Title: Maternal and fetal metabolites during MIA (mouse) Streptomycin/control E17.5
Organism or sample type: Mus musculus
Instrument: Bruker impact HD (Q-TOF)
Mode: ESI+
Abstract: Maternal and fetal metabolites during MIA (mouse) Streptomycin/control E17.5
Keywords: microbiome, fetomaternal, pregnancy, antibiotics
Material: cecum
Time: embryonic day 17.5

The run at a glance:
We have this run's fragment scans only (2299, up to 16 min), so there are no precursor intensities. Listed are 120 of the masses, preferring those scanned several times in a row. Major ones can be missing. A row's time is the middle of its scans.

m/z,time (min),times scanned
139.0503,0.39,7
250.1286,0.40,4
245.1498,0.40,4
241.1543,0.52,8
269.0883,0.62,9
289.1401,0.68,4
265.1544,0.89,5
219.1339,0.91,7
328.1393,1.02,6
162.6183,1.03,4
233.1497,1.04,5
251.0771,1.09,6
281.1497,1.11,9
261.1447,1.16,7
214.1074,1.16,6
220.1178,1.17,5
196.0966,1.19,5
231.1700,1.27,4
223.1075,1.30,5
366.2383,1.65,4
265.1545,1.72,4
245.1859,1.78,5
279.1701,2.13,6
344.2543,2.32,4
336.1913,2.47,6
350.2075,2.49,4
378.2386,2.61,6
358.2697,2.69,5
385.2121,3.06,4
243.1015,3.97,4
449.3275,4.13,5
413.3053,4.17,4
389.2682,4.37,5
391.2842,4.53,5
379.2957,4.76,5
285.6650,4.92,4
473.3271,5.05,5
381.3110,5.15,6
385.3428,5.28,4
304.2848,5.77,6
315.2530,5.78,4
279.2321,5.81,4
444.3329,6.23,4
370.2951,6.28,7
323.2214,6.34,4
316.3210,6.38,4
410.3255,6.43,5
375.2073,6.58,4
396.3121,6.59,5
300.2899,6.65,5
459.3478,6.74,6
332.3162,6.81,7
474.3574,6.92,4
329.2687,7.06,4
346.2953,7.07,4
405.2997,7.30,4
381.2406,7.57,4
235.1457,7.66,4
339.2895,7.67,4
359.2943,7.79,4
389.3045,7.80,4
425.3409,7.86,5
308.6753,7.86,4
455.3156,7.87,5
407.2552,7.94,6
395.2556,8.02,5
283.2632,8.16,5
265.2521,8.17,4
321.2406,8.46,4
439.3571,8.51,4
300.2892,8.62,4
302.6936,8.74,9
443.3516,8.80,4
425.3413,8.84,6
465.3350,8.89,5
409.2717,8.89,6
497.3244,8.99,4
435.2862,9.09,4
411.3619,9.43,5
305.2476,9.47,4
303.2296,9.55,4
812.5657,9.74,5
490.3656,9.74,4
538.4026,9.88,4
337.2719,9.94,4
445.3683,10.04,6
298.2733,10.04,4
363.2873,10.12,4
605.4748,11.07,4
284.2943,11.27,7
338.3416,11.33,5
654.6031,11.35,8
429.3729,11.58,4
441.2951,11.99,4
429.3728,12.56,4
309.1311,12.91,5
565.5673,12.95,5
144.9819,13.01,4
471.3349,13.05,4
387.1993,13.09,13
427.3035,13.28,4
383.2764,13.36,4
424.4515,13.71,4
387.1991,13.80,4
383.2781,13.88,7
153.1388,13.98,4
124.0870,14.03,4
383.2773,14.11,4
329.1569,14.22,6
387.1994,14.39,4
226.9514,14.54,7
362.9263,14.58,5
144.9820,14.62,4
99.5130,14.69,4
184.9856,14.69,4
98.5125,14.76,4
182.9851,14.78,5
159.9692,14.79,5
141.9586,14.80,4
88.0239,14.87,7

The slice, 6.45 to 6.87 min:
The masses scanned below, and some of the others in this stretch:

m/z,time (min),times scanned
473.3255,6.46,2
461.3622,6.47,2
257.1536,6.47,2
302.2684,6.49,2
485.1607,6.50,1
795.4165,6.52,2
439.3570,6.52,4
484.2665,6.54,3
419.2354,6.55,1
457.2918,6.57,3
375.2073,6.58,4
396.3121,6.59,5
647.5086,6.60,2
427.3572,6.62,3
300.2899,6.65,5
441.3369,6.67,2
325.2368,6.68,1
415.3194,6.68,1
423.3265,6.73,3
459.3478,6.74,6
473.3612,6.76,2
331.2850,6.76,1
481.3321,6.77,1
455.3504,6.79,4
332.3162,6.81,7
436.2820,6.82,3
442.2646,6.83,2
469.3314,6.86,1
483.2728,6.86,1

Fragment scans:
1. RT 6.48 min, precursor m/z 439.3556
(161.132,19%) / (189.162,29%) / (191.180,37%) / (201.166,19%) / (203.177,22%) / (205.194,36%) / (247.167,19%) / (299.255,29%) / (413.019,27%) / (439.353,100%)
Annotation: Unknown.

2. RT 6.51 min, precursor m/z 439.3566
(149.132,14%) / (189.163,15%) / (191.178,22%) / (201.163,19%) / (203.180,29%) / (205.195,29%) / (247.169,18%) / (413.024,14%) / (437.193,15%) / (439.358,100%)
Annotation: Composition C30H47O2+; not identified further. Class: Prenol lipids.
Peak assignments: 149.132 C11H17+ | 189.163 C14H21+ | 191.178 C14H23+ | 201.163 C15H21+ | 203.180 C15H23+ | 205.195 C15H25+ | 247.169 C16H23O2+ | 439.358 precursor

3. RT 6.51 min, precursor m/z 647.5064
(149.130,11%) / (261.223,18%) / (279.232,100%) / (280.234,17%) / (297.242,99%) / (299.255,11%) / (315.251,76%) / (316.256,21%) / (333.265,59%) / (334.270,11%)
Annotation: Unassigned.

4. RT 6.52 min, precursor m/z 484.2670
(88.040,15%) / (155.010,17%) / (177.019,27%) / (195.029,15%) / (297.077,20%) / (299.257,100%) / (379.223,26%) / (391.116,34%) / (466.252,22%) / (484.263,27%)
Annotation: Probably LPS 15:0, C21H42NO9P, as [M+H]+.
Peak assignments: 88.040 C3H6NO2+ | 155.010 C3H8O5P+ | 177.019 C9H5O4+ | 195.029 C9H7O5+ | 299.257 C18H35O3+ | 379.223 C18H36O6P+ | 484.263 precursor

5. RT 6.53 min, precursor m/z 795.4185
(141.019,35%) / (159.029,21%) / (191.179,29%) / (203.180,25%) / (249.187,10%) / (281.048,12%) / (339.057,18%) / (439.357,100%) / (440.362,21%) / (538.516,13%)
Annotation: Tentatively Betavulgaroside IV, CC1(C)CCC2(C(=O)O)CCC3(C)C(=CCC4C5(C)CCC(OC6OC(C(=O)O)C(O)C(OC(OCC(=O)O)C(O)C(=O)O)C6O)C(C)(C)C5CCC43C)C2C1 or a related isomer (C41H62O15, [M+H]+).
Peak assignments: 141.019 C6H5O4+ | 159.029 C6H7O5+ | 191.179 C14H23+ | 203.180 C15H23+ | 249.187 C16H25O2+ | 281.048 C9H13O10+ | 339.057 C11H15O12+ | 439.357 C30H47O2+

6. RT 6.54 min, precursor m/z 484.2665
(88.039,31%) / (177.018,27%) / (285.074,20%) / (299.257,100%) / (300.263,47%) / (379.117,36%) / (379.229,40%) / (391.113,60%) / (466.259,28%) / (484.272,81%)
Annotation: By mass alone: 88.039 C3H6NO2+.

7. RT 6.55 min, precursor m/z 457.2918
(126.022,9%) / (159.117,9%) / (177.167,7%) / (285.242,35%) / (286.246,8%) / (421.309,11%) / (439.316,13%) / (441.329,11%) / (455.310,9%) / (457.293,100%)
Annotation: By mass alone: 159.117 C12H15+.

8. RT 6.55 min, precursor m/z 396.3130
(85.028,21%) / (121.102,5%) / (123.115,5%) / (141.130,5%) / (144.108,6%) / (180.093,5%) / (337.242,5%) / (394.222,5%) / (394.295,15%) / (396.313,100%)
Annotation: Tentative composition C23H42NO4+. A better scan would help confirm this.

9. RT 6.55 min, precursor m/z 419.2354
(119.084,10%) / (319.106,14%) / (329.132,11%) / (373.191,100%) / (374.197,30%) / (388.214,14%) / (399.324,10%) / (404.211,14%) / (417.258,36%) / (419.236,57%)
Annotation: Mass differences fit C2H6O to 373.191.

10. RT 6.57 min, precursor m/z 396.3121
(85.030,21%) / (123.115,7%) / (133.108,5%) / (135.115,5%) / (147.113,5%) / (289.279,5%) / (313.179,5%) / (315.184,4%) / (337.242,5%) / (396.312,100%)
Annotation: Tentative composition C23H42NO4+.

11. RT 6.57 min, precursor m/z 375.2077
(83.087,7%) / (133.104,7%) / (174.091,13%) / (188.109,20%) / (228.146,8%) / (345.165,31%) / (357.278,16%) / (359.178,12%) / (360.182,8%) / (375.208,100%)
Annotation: Tentative composition C24H27N2O2+.

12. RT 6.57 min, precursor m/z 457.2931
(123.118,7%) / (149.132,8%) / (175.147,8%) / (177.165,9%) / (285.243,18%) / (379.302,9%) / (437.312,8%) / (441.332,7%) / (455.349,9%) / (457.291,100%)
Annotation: By mass alone: 149.132 C11H17+, 123.118 C9H15+.

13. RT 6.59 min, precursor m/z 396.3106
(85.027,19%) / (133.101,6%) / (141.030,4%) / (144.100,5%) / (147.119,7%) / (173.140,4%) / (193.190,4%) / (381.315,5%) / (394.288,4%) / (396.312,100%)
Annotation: Tentative composition C23H42NO4+.

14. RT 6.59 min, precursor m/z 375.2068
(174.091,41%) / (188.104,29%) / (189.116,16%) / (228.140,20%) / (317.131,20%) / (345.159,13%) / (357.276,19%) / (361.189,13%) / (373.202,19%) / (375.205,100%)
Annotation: Possibly a dimer of the ion at 188.104.

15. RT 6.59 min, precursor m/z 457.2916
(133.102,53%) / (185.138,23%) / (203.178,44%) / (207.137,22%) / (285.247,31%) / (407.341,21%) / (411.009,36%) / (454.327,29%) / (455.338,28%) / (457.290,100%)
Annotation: By mass alone: 133.102 C10H13+.

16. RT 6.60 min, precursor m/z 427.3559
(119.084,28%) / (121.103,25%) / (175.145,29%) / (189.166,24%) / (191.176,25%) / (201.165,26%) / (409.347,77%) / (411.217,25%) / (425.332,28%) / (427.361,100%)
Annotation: Tentative composition C29H47O2+. Much of the strong signal is not assigned to this ion.

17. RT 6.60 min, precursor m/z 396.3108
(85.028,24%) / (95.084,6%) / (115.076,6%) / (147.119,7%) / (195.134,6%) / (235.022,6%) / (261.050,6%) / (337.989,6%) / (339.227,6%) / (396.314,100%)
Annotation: Tentative composition C23H42NO4+.

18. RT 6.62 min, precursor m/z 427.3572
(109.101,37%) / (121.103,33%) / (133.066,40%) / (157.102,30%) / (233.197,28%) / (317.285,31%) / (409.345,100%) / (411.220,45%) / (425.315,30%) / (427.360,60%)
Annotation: Composition C29H47O2+; not identified further.

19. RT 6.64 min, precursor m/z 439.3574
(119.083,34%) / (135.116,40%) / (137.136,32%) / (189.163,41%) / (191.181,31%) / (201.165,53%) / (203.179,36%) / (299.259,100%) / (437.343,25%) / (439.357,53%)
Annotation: Composition C30H47O2+; not identified further.

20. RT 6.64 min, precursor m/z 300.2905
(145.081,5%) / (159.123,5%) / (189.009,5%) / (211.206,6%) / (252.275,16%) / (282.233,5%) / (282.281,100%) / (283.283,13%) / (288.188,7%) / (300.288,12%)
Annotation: Composition C18H38NO2+; not identified further.
Peak assignments: 211.206 C14H27O+ (C4H11NO lost) | 282.281 C18H36NO+ (H2O lost) | 300.288 precursor

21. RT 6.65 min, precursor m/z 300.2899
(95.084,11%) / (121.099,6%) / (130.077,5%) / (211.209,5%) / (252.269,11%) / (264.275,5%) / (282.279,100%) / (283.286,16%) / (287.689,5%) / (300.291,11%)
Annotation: Composition C18H38NO2+; not identified further.
Peak assignments: 252.269 C17H34N+ (CH4O2 lost) | 282.279 C18H36NO+ (H2O lost) | 300.291 precursor

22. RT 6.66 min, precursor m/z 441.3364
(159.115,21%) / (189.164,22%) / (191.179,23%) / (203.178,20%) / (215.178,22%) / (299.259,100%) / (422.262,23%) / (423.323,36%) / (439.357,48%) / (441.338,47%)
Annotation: Composition C29H45O3+; not identified further.
Peak assignments: 189.164 C14H21+ | 191.179 C14H23+ | 203.178 C15H23+ | 215.178 C16H23+ | 299.259 C18H35O3+ | 423.323 C29H43O2+ (H2O lost) | 441.338 precursor

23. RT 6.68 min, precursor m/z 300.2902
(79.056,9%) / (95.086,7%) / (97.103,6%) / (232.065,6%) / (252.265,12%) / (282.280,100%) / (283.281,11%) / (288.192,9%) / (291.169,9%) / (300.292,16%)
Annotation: Ion C18H38NO2+, likely [M+H]+ of C18H37NO2; structure open.
Peak assignments: 95.086 C7H11+ | 282.280 C18H36NO+ (H2O lost) | 300.292 precursor

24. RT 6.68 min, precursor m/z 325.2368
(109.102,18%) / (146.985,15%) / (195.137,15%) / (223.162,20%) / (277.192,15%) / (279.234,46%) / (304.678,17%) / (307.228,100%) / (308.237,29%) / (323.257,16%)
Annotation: Mass differences fit H2O to 307.228. Candidate ion formulas, none certain: C19H33O4+ 0.91. Top candidate: [M+H]+ of C19H32O4. If C19H33O4+: fragment formulas: 307.228 C19H31O3+, 279.234 C18H31O2+, 195.137 C12H19O2+, 109.102 C8H13+.

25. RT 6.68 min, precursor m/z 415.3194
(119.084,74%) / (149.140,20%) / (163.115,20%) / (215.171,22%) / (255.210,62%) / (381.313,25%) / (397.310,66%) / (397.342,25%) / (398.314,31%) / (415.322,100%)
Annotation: Tentative composition C27H43O3+.

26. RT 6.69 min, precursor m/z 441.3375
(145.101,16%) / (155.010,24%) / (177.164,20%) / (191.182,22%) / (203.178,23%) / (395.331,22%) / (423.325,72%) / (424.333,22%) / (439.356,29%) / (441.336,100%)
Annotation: Composition C29H45O3+; not identified further.
Peak assignments: 145.101 C11H13+ | 177.164 C13H21+ | 203.178 C15H23+ | 395.331 C28H43O+ (CH2O2 lost) | 423.325 C29H43O2+ (H2O lost) | 441.336 precursor

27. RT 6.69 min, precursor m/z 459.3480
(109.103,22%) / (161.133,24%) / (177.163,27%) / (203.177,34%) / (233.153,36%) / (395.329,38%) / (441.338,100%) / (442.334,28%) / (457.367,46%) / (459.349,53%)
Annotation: Composition C29H47O4+; not identified further.
Peak assignments: 161.133 C12H17+ | 177.163 C13H21+ | 233.153 C15H21O2+ | 395.329 C28H43O+ (CH2O2 + H2O lost) | 441.338 C29H45O3+ (H2O lost) | 459.349 precursor
Possible structures for C29H46O4 [M+H]+ (probability): Platanic acid, CC(=O)C1CCC2(C(=O)O)CCC3(C)C(CCC4C5(C)CCC(O)C(C)(C)C5CCC43C)C12 0.18 | other 0.82

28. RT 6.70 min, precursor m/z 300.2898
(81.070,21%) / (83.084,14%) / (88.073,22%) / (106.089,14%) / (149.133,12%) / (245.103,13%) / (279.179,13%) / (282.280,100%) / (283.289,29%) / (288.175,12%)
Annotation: Composition C18H38NO2+; not identified further.
Peak assignments: 81.070 C6H9+ | 83.084 C6H11+ | 149.133 C11H17+ | 282.280 C18H36NO+ (H2O lost)

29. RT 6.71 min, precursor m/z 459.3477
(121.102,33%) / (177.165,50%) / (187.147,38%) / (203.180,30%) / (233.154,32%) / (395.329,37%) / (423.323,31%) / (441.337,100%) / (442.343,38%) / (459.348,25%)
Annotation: Ion C29H47O4+, likely [M+H]+ of C29H46O4; structure open. Class: Prenol lipids.
Peak assignments: 121.102 C9H13+ | 177.165 C13H21+ | 187.147 C14H19+ | 203.180 C15H23+ | 233.154 C15H21O2+ | 395.329 C28H43O+ (CH2O2 + H2O lost) | 423.323 C29H43O2+ (2 H2O lost) | 441.337 C29H45O3+ (H2O lost) | 459.348 precursor

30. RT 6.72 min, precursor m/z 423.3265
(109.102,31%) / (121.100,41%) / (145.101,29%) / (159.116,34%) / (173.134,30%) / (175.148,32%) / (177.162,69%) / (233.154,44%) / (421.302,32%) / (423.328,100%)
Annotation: Composition C29H43O2+; not identified further.

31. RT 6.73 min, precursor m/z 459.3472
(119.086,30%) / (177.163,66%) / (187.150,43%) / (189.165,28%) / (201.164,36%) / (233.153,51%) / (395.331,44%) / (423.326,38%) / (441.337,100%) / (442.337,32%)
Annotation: Ion C29H47O4+, likely [M+H]+ of C29H46O4; structure open. Class: Prenol lipids.
Peak assignments: 119.086 C9H11+ | 177.163 C13H21+ | 189.165 C14H21+ | 201.164 C15H21+ | 233.153 C15H21O2+ | 395.331 C28H43O+ (CH2O2 + H2O lost) | 423.326 C29H43O2+ (2 H2O lost) | 441.337 C29H45O3+ (H2O lost)

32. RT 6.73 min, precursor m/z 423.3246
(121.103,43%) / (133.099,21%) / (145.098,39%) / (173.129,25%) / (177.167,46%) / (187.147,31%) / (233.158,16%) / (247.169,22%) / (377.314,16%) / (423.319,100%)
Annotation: By mass alone: 121.103 C9H13+.

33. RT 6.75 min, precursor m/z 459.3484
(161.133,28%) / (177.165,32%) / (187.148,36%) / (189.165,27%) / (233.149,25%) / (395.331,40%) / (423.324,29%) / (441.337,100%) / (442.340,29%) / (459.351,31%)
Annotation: Ion C29H47O4+, likely [M+H]+ of C29H46O4; structure open. Class: Prenol lipids.
Peak assignments: 161.133 C12H17+ | 177.165 C13H21+ | 187.148 C14H19+ | 189.165 C14H21+ | 395.331 C28H43O+ (CH2O2 + H2O lost) | 423.324 C29H43O2+ (2 H2O lost) | 441.337 C29H45O3+ (H2O lost) | 459.351 precursor

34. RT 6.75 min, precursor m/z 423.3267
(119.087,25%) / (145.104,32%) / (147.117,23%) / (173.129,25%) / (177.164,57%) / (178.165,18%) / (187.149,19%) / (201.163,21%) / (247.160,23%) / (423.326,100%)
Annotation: Tentative composition C29H43O2+.

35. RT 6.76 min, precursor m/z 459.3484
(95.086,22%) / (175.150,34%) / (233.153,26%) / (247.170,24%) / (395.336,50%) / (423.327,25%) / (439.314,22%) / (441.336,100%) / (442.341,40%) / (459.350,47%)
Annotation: Ion C29H47O4+, likely [M+H]+ of C29H46O4; structure open. Class: Prenol lipids.
Peak assignments: 95.086 C7H11+ | 233.153 C15H21O2+ | 247.170 C16H23O2+ | 423.327 C29H43O2+ (2 H2O lost) | 441.336 C29H45O3+ (H2O lost) | 459.350 precursor

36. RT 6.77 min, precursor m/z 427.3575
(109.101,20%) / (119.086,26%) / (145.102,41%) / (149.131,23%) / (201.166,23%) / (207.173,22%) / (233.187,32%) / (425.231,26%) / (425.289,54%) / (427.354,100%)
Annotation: Composition C29H47O2+; not identified further.

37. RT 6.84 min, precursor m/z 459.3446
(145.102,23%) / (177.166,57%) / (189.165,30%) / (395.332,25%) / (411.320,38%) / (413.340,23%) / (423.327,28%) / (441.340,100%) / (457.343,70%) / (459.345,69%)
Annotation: Mass differences fit CH2O2 to 413.340. By mass alone: 145.102 C11H13+.

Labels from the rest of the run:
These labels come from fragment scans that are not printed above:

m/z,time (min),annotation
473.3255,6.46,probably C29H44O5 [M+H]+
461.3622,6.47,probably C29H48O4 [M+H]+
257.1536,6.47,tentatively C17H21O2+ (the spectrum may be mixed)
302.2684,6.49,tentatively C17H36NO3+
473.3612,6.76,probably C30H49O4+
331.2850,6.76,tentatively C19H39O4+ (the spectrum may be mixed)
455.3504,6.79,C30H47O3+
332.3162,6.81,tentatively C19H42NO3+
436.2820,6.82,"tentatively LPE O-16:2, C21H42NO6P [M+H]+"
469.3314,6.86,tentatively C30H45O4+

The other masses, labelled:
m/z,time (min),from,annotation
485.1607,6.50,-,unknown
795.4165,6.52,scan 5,"tentatively Betavulgaroside IV or an isomer, C41H62O15 [M+H]+"
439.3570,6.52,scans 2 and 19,C30H47O2+
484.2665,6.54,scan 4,"likely LPS 15:0, C21H42NO9P [M+H]+"
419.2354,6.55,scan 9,unknown
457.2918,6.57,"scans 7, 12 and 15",unknown
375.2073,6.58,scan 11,tentatively C24H27N2O2+
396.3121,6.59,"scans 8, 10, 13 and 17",tentatively C23H42NO4+
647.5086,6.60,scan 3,unknown
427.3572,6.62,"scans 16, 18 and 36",tentatively C29H47O2+ (the spectrum may be mixed)
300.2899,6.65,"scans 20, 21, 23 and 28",probably C18H37NO2 [M+H]+
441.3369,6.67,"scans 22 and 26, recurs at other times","C29H45O3+ (perhaps background, or a peak's tail)"
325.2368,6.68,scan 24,unknown
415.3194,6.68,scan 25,tentatively C27H43O3+
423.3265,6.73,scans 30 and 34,probably C29H43O2+
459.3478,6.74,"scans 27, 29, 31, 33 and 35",probably C29H46O4 [M+H]+
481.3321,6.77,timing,probably [M+Na]+ of the molecule that gives 459.3478 (C29H46O4)
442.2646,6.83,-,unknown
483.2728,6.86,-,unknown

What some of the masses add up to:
- At 6.74 min, 2 masses probably come from one molecule, C29H46O4: 459.3478 [M+H]+ and 481.3321 [M+Na]+.